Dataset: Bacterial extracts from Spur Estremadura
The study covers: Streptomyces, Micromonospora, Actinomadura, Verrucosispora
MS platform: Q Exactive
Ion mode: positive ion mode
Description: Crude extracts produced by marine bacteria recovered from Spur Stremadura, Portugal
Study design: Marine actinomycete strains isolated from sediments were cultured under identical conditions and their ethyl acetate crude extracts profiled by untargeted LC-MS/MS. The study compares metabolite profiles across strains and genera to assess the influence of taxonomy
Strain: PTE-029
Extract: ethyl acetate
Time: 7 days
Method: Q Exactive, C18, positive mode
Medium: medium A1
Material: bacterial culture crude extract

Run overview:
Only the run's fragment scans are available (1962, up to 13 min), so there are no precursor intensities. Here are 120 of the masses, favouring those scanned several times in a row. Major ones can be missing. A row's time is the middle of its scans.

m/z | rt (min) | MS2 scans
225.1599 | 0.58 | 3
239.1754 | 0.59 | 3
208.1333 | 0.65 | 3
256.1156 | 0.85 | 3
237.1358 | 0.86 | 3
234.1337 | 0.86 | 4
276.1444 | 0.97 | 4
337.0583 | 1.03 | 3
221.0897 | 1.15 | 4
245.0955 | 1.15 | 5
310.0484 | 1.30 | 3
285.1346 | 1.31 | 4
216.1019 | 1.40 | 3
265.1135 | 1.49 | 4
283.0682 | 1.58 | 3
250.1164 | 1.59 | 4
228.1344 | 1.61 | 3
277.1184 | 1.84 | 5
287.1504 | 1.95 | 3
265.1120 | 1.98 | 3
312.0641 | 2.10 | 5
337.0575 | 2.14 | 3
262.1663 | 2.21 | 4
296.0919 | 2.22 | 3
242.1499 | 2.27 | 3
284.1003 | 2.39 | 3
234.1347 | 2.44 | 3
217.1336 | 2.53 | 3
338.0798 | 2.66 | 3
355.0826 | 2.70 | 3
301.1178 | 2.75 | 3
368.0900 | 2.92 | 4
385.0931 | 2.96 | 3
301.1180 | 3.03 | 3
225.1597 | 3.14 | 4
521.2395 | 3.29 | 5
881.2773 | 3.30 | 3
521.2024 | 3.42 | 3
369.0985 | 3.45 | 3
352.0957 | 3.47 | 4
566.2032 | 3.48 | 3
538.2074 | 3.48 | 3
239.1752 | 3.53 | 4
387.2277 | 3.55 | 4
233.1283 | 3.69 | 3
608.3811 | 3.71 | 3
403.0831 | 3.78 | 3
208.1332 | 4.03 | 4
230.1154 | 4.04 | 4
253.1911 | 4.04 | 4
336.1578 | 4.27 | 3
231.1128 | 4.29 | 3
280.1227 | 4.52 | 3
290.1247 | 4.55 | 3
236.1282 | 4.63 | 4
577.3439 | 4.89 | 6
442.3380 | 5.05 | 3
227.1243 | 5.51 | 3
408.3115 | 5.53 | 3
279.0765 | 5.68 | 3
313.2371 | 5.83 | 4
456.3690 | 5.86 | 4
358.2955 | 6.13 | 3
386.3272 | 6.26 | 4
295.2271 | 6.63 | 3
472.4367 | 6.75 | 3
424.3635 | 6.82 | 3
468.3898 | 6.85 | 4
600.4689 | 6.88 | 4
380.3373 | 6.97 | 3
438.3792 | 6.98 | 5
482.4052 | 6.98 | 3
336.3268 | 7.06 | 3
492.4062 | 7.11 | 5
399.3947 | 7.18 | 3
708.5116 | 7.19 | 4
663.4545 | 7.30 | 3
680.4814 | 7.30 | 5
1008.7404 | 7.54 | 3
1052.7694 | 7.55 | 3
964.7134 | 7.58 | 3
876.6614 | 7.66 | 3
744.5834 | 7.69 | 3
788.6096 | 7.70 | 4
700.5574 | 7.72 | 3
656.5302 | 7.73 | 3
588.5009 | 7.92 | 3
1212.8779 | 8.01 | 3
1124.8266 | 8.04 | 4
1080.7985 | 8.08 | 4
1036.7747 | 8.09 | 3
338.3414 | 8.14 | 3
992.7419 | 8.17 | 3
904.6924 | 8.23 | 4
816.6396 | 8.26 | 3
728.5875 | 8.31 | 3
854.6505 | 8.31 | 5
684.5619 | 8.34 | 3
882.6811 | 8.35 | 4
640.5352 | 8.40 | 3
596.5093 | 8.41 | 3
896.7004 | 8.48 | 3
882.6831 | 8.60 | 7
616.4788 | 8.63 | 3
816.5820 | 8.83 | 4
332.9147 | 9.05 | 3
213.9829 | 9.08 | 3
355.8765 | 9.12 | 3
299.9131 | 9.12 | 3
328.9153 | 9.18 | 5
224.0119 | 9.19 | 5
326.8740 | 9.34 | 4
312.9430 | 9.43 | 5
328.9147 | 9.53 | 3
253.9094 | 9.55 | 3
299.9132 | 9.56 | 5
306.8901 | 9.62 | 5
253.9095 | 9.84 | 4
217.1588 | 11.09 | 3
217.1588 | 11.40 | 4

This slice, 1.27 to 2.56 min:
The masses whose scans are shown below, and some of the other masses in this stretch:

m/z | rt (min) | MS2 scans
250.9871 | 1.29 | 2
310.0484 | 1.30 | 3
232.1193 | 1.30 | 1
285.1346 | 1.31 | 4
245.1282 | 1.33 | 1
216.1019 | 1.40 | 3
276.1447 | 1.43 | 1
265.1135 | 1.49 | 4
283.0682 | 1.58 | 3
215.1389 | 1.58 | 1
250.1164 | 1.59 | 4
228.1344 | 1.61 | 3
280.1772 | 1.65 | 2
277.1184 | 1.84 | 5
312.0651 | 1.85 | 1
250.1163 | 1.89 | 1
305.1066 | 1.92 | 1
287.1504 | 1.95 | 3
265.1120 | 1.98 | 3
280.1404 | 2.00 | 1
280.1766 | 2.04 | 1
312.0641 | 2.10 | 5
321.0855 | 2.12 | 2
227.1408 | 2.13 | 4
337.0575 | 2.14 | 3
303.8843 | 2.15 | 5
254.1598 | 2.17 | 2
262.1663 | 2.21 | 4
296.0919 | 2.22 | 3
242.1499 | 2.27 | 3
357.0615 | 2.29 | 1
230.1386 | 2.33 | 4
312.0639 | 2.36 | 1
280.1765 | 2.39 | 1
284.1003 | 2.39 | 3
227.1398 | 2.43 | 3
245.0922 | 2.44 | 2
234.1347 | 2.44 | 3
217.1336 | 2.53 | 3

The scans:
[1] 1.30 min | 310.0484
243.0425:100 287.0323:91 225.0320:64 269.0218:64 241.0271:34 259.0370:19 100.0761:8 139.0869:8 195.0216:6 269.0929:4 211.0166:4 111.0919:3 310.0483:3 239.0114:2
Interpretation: Low-mass fragments fit 100.0761 C5H10NO+.

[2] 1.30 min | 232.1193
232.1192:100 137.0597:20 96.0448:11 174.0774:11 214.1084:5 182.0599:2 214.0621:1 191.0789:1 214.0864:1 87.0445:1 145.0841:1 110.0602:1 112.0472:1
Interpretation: Neutral losses: H2O to 214.1084. Low-mass fragments fit 96.0448 C5H6NO+.

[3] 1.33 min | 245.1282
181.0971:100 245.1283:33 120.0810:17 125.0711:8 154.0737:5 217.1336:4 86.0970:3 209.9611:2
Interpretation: The ion is C14H17N2O2+. Class: Carboxylic acids and derivatives.
Peaks:
- 120.0810 C8H10N+
- 125.0711 C6H9N2O+
- 181.0971 C9H13N2O2+ loss of C5H4
- 217.1336 C13H17N2O+ loss of CO
- 245.1283 C14H17N2O2+ precursor

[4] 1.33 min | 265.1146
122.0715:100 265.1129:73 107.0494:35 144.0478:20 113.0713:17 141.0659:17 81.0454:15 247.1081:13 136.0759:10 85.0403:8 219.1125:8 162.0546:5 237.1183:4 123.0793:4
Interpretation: Ion formula probably C12H17N4OS+.
Peaks:
- 81.0454 C4H5N2+
- 85.0403 C3H5N2O+
- 107.0494 C7H7O+
- 113.0713 C5H9N2O+
- 122.0715 C6H8N3+
- 136.0759 C8H10NO+
- 144.0478 C6H10NOS+
- 265.1129 C12H17N4OS+ precursor

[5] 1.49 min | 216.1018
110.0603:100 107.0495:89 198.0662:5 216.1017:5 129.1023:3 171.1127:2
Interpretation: Ion C13H14NO2+, likely [M+H]+ of C13H13NO2; structure open.
Peaks:
- 107.0495 C7H7O+
- 110.0603 C6H8NO+
- 216.1017 C13H14NO2+ precursor

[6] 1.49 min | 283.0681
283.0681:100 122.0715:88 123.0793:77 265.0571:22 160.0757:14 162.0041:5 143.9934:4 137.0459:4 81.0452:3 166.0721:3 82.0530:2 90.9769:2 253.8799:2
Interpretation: Ion C11H15N4OS2+, likely [M+H]+ of C11H14N4OS2; structure open.
Peaks:
- 122.0715 C6H8N3+
- 123.0793 C6H9N3+•
- 143.9934 C5H6NS2+
- 160.0757 C10H10NO+
- 162.0041 C5H8NOS2+
- 265.0571 C11H13N4S2+ loss of H2O
- 283.0681 C11H15N4OS2+ precursor
Structure candidates for C11H14N4OS2 [M+H]+, most likely first:
- Cc1ncc(Cn2c(C)c(CO)sc2=S)c(N)n1 (in silico): 0.23
- not listed: 0.77

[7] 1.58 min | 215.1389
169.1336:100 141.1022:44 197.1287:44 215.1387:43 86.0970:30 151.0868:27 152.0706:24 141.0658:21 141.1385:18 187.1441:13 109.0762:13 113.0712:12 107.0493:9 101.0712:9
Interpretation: Ion C10H19N2O3+, likely [M+H]+ of C10H18N2O3; structure open.
Peaks:
- 86.0970 C5H12N+
- 101.0712 C4H9N2O+
- 107.0493 C7H7O+
- 109.0762 C6H9N2+
- 113.0712 C5H9N2O+
- 141.0658 C6H9N2O2+ loss of C4H10O
- 141.1022 C7H13N2O+ loss of C3H6O2
- 141.1385 C8H17N2+ loss of C2H2O3
- 151.0868 C8H11N2O+
- 152.0706 C8H10NO2+
- 169.1336 C9H17N2O+ loss of CH2O2
- 187.1441 C9H19N2O2+ loss of CO
- 197.1287 C10H17N2O2+ loss of H2O
- 215.1387 C10H19N2O3+ precursor
Structure candidates for C10H18N2O3 [M+H]+, most likely first:
- CC(C)CC1NC(=O)C(C(C)O)NC1=O: 0.17
- 3-butan-2-yl-6-(1-hydroxyethyl)piperazine-2,5-dione, CCC(C)C1NC(=O)C(C(C)O)NC1=O (in silico): 0.05
- not listed: 0.78

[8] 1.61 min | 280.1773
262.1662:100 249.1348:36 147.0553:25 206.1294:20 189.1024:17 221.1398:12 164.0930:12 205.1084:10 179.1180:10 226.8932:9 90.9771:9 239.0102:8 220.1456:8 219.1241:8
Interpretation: Ion formula probably C13H22N5O2+.
Peaks:
- 147.0553 C8H7N2O+
- 164.0930 C7H10N5+
- 179.1180 C10H15N2O+
- 189.1024 C11H13N2O+ loss of C2H9N3O
- 205.1084 C10H13N4O+ loss of C3H9NO
- 206.1294 C11H16N3O+ loss of C2H6N2O
- 219.1241 C11H15N4O+ loss of C2H7NO
- 220.1456 C12H18N3O+ loss of CH4N2O
- 249.1348 C12H17N4O2+ loss of CH5N
- 262.1662 C13H20N5O+ loss of H2O

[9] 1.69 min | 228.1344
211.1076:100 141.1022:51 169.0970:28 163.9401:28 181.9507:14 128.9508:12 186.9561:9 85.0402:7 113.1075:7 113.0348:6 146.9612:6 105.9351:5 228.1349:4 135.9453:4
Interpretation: Ion C10H18N3O3+, likely [M+H]+ of C10H17N3O3; structure open.
Peaks:
- 85.0402 C3H5N2O+
- 113.0348 C4H5N2O2+
- 113.1075 C6H13N2+
- 141.1022 C7H13N2O+ loss of C3H5NO2
- 169.0970 C8H13N2O2+ loss of C2H5NO
- 211.1076 C10H15N2O3+ loss of NH3
- 228.1349 C10H18N3O3+ precursor
Structure candidates for C10H17N3O3 [M+H]+, most likely first:
- CC(C)CC1NC(=O)C(CC(N)=O)NC1=O: 0.22
- Cordycedipeptide A, CCC(C)C1NC(=O)C(CC(N)=O)NC1=O: 0.09
- not listed: 0.69

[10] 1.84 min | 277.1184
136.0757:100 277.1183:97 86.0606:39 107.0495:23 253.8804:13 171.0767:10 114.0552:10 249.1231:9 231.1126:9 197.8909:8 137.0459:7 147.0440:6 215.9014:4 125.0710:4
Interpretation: The ion is C14H17N2O4+.
Peaks:
- 86.0606 C4H8NO+
- 107.0495 C7H7O+
- 114.0552 C5H8NO2+
- 136.0757 C8H10NO+
- 147.0440 C9H7O2+
- 171.0767 C7H11N2O3+
- 231.1126 C13H15N2O2+ loss of CH2O2
- 249.1231 C13H17N2O3+ loss of CO
- 277.1183 C14H17N2O4+ precursor

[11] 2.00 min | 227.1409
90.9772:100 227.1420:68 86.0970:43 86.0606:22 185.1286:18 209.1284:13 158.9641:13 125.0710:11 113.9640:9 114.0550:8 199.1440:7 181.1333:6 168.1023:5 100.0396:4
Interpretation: Low-mass fragments fit 125.0710 C6H9N2O+, 114.0550 C5H8NO2+, 86.0970 C5H12N+, 86.0606 C4H8NO+. Often a marker: 86.0970 (leucine or isoleucine immonium); isomers are possible.

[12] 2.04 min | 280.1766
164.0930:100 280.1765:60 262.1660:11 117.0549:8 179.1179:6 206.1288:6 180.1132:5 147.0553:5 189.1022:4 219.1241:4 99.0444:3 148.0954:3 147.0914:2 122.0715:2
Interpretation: Neutral losses: H2O to 262.1660. Low-mass fragments fit 117.0549 C5H9O3+.

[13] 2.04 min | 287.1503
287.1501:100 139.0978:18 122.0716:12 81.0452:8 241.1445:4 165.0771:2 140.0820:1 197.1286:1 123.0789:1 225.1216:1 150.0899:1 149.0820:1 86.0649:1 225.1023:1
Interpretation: Ion C15H19N4O2+, likely [M+H]+ of C15H18N4O2; structure open.
Peaks:
- 81.0452 C4H5N2+
- 122.0716 C6H8N3+
- 139.0978 C6H11N4+
- 140.0820 C6H10N3O+
- 149.0820 C7H9N4+
- 165.0771 C7H9N4O+
- 241.1445 C14H17N4+ loss of CH2O2
- 287.1501 C15H19N4O2+ precursor
Structure candidates for C15H18N4O2 [M+H]+, most likely first:
- Cc1ncc(CNC(=O)C(O)Cc2ccccc2)c(N)n1 (in silico): 0.23
- not listed: 0.77

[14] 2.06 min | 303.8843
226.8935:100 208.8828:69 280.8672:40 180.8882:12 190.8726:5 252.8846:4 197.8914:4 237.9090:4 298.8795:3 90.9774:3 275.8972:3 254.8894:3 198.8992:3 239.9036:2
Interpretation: Reads as inorganic or metal-containing ion.

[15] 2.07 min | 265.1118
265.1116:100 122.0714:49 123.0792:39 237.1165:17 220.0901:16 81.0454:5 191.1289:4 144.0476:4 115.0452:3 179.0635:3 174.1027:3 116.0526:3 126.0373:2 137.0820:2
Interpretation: The ion is C12H17N4OS+.
Peaks:
- 81.0454 C4H5N2+
- 116.0526 C5H10NS+
- 122.0714 C6H8N3+
- 123.0792 C6H9N3+•
- 126.0373 C6H8NS+
- 137.0820 C6H9N4+
- 144.0476 C6H10NOS+
- 174.1027 C10H12N3+ loss of C2H5NOS
- 179.0635 C9H11N2S+ loss of C3H6N2O
- 191.1289 C10H15N4+ loss of C2H2OS
- 220.0901 C11H14N3S+ loss of CH3NO
- 237.1165 C11H17N4S+ loss of CO
- 265.1116 C12H17N4OS+ precursor

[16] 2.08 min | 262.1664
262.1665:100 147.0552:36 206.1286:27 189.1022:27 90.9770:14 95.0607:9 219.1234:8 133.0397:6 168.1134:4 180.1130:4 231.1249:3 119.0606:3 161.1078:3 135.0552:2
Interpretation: Low-mass fragments fit 161.1078 C10H13N2+, 119.0606 C7H7N2+, 95.0607 C5H7N2+. Formula candidates: C13H20N5O+ 0.25.

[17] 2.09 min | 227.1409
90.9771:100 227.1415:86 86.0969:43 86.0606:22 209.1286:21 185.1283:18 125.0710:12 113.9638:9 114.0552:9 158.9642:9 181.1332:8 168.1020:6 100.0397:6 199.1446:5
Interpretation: Low-mass fragments fit 114.0552 C5H8NO2+, 100.0397 C4H6NO2+, 86.0969 C5H12N+, 86.0606 C4H8NO+. Often a marker: 86.0969 (leucine or isoleucine immonium); isomers are possible.

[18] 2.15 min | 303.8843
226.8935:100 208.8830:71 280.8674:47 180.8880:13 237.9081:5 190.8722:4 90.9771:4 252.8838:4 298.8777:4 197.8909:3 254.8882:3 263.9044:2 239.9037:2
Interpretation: Reads as inorganic or metal-containing ion.

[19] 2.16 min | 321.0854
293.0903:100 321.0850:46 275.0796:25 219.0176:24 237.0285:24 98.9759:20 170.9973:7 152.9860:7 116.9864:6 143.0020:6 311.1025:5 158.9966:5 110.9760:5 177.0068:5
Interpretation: Reads as metal adduct ion.

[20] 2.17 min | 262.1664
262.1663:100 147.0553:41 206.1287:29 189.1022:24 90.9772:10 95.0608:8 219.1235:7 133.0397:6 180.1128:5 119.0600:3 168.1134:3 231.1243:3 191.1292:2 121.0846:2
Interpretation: Low-mass fragments fit 119.0600 C7H7N2+, 95.0608 C5H7N2+. Formula candidates: C13H20N5O+ 0.27.

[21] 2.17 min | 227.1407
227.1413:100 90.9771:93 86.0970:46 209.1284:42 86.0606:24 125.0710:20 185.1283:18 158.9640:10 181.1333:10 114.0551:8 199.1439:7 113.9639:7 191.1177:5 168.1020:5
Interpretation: Low-mass fragments fit 125.0710 C6H9N2O+, 114.0551 C5H8NO2+, 86.0970 C5H12N+, 86.0606 C4H8NO+. Often a marker: 86.0970 (leucine or isoleucine immonium); isomers are possible.

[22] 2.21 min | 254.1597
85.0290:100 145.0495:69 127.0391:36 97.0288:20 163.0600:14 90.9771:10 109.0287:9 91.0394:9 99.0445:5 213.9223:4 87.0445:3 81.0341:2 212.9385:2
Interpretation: Ion C10H24NO6+, likely [M+NH4]+ of C10H20O6; structure open.
Peaks:
- 85.0290 C4H5O2+
- 91.0394 C3H7O3+
- 97.0288 C5H5O2+
- 99.0445 C5H7O2+
- 109.0287 C6H5O2+
- 127.0391 C6H7O3+
Structure candidates for C10H20O6 [M+NH4]+, most likely first:
- Butyl-a-glucopyranoside, CCCCOC1OC(CO)C(O)C(O)C1O: 0.15
- 2-butan-2-yloxy-6-(hydroxymethyl)oxane-3,4,5-triol, CCC(C)OC1OC(CO)C(O)C(O)C1O: 0.09
- 2-(hydroxymethyl)-6-(2-methylpropoxy)oxane-3,4,5-triol, CC(C)COC1OC(CO)C(O)C(O)C1O: 0.07
- n-butyl-beta-d-fructopyranoside, CCCCOC1(CO)OCC(O)C(O)C1O: 0.03
- not listed: 0.66

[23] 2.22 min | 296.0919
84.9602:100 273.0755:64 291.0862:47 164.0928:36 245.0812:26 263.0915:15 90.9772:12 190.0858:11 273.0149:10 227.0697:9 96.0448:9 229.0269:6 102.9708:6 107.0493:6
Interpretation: Low-mass fragments fit 107.0493 C7H7O+, 96.0448 C5H6NO+.

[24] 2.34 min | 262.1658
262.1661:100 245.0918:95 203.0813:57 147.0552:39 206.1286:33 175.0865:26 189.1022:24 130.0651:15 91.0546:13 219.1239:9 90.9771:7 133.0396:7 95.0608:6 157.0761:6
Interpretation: Low-mass fragments fit 157.0761 C10H9N2+, 95.0608 C5H7N2+.

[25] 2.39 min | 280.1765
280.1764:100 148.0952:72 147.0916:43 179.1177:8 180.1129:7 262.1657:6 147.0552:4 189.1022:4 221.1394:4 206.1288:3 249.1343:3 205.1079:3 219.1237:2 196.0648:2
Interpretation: Formula candidates: C13H22N5O2+ 0.82. Top candidate: [M+H]+ of C13H21N5O2. Assuming C13H22N5O2+: fragments: 262.1657 C13H20N5O+, 249.1343 C12H17N4O2+, 206.1288 C11H16N3O+, 189.1022 C11H13N2O+, 180.1129 C9H14N3O+, 179.1177 C10H15N2O+, 147.0916 C9H11N2+, 147.0552 C8H7N2O+.

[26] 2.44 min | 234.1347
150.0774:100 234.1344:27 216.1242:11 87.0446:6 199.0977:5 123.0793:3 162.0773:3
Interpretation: Ion C11H16N5O+, likely [M+H]+ of C11H15N5O; structure open. Class: Imidazopyrimidines.
Peaks:
- 150.0774 C6H8N5+ loss of C5H8O
- 199.0977 C11H11N4+ loss of H2O + NH3
- 216.1242 C11H14N5+ loss of H2O
- 234.1344 C11H16N5O+ precursor

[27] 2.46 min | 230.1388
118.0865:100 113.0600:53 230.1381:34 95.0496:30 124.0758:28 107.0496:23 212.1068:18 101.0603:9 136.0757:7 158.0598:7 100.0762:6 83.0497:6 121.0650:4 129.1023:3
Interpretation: The ion is C11H20NO4+.
Peaks:
- 83.0497 C5H7O+
- 95.0496 C6H7O+
- 100.0762 C5H10NO+
- 101.0603 C5H9O2+
- 107.0496 C7H7O+
- 113.0600 C6H9O2+
- 118.0865 C5H12NO2+
- 124.0758 C7H10NO+
- 136.0757 C8H10NO+
- 230.1381 C11H20NO4+ precursor

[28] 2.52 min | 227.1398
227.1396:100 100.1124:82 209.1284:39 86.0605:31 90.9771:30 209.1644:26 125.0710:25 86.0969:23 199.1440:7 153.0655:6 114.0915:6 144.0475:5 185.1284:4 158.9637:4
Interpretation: Ion C11H19N2O3+, likely [M+H]+ of C11H18N2O3; structure open. Class: Carboxylic acids and derivatives.
Peaks:
- 86.0605 C4H8NO+
- 86.0969 C5H12N+
- 100.1124 C6H14N+
- 114.0915 C6H12NO+
- 125.0710 C6H9N2O+
- 153.0655 C7H9N2O2+ loss of C4H10O
- 185.1284 C9H17N2O2+ loss of C2H2O
- 199.1440 C10H19N2O2+ loss of CO
- 209.1284 C11H17N2O2+ loss of H2O
- 227.1396 C11H19N2O3+ precursor

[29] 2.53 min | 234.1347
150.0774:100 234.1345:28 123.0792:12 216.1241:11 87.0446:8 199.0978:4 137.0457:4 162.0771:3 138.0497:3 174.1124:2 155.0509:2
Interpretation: Ion C11H16N5O+, likely [M+H]+ of C11H15N5O; structure open.
Peaks:
- 123.0792 C6H9N3+•
- 150.0774 C6H8N5+ loss of C5H8O
- 199.0978 C11H11N4+ loss of H2O + NH3
- 216.1241 C11H14N5+ loss of H2O
- 234.1345 C11H16N5O+ precursor

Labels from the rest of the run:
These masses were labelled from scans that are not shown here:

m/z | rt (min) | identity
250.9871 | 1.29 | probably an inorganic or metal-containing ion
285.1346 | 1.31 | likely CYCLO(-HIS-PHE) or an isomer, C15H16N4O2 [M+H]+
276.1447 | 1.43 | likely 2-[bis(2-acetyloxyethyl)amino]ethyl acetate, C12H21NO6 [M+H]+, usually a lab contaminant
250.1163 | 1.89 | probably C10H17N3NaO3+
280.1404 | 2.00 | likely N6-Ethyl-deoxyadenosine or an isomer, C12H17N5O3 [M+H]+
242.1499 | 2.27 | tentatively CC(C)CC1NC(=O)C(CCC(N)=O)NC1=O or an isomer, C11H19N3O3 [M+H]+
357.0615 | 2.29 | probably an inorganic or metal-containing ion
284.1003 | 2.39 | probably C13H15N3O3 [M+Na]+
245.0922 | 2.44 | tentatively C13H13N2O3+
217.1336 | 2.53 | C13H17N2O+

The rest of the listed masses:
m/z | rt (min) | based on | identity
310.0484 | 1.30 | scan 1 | unknown
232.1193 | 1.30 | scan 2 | unknown
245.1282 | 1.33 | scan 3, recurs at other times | C14H17N2O2+ (perhaps background, or a peak's tail)
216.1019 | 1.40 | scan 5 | probably C13H13NO2 [M+H]+
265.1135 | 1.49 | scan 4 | tentatively C12H17N4OS+
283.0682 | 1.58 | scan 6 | probably C11H14N4OS2 [M+H]+
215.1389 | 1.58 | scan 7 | probably C10H18N2O3 [M+H]+
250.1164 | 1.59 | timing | probably [M+Na]+ of the molecule that gives 228.1344 (C10H17N3O3)
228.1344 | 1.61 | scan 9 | probably C10H17N3O3 [M+H]+
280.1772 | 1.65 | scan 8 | tentatively C13H22N5O2+
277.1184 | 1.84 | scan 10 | C14H17N2O4+
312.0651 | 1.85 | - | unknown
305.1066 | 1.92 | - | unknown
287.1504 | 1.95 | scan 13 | probably C15H18N4O2 [M+H]+
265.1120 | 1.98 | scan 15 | C12H17N4OS+
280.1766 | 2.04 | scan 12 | unknown
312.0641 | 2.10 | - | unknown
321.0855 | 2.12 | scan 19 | probably a metal adduct ion
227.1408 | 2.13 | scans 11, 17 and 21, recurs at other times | unknown (perhaps background, or a peak's tail)
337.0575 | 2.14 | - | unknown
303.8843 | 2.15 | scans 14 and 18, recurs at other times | probably an inorganic or metal-containing ion (perhaps background, or a peak's tail)
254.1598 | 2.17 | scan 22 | probably C10H20O6 [M+NH4]+
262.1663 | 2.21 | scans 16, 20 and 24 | unknown
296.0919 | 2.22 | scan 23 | unknown
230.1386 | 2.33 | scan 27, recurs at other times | C11H20NO4+ (perhaps background, or a peak's tail)
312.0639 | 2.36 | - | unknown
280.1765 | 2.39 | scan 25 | unknown
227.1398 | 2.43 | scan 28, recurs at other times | probably C11H18N2O3 [M+H]+ (perhaps background, or a peak's tail)
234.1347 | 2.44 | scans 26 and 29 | probably C11H15N5O [M+H]+

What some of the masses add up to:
- At 1.61 min, 2 masses probably come from one molecule, C10H17N3O3: 228.1344 [M+H]+ and 250.1164 [M+Na]+.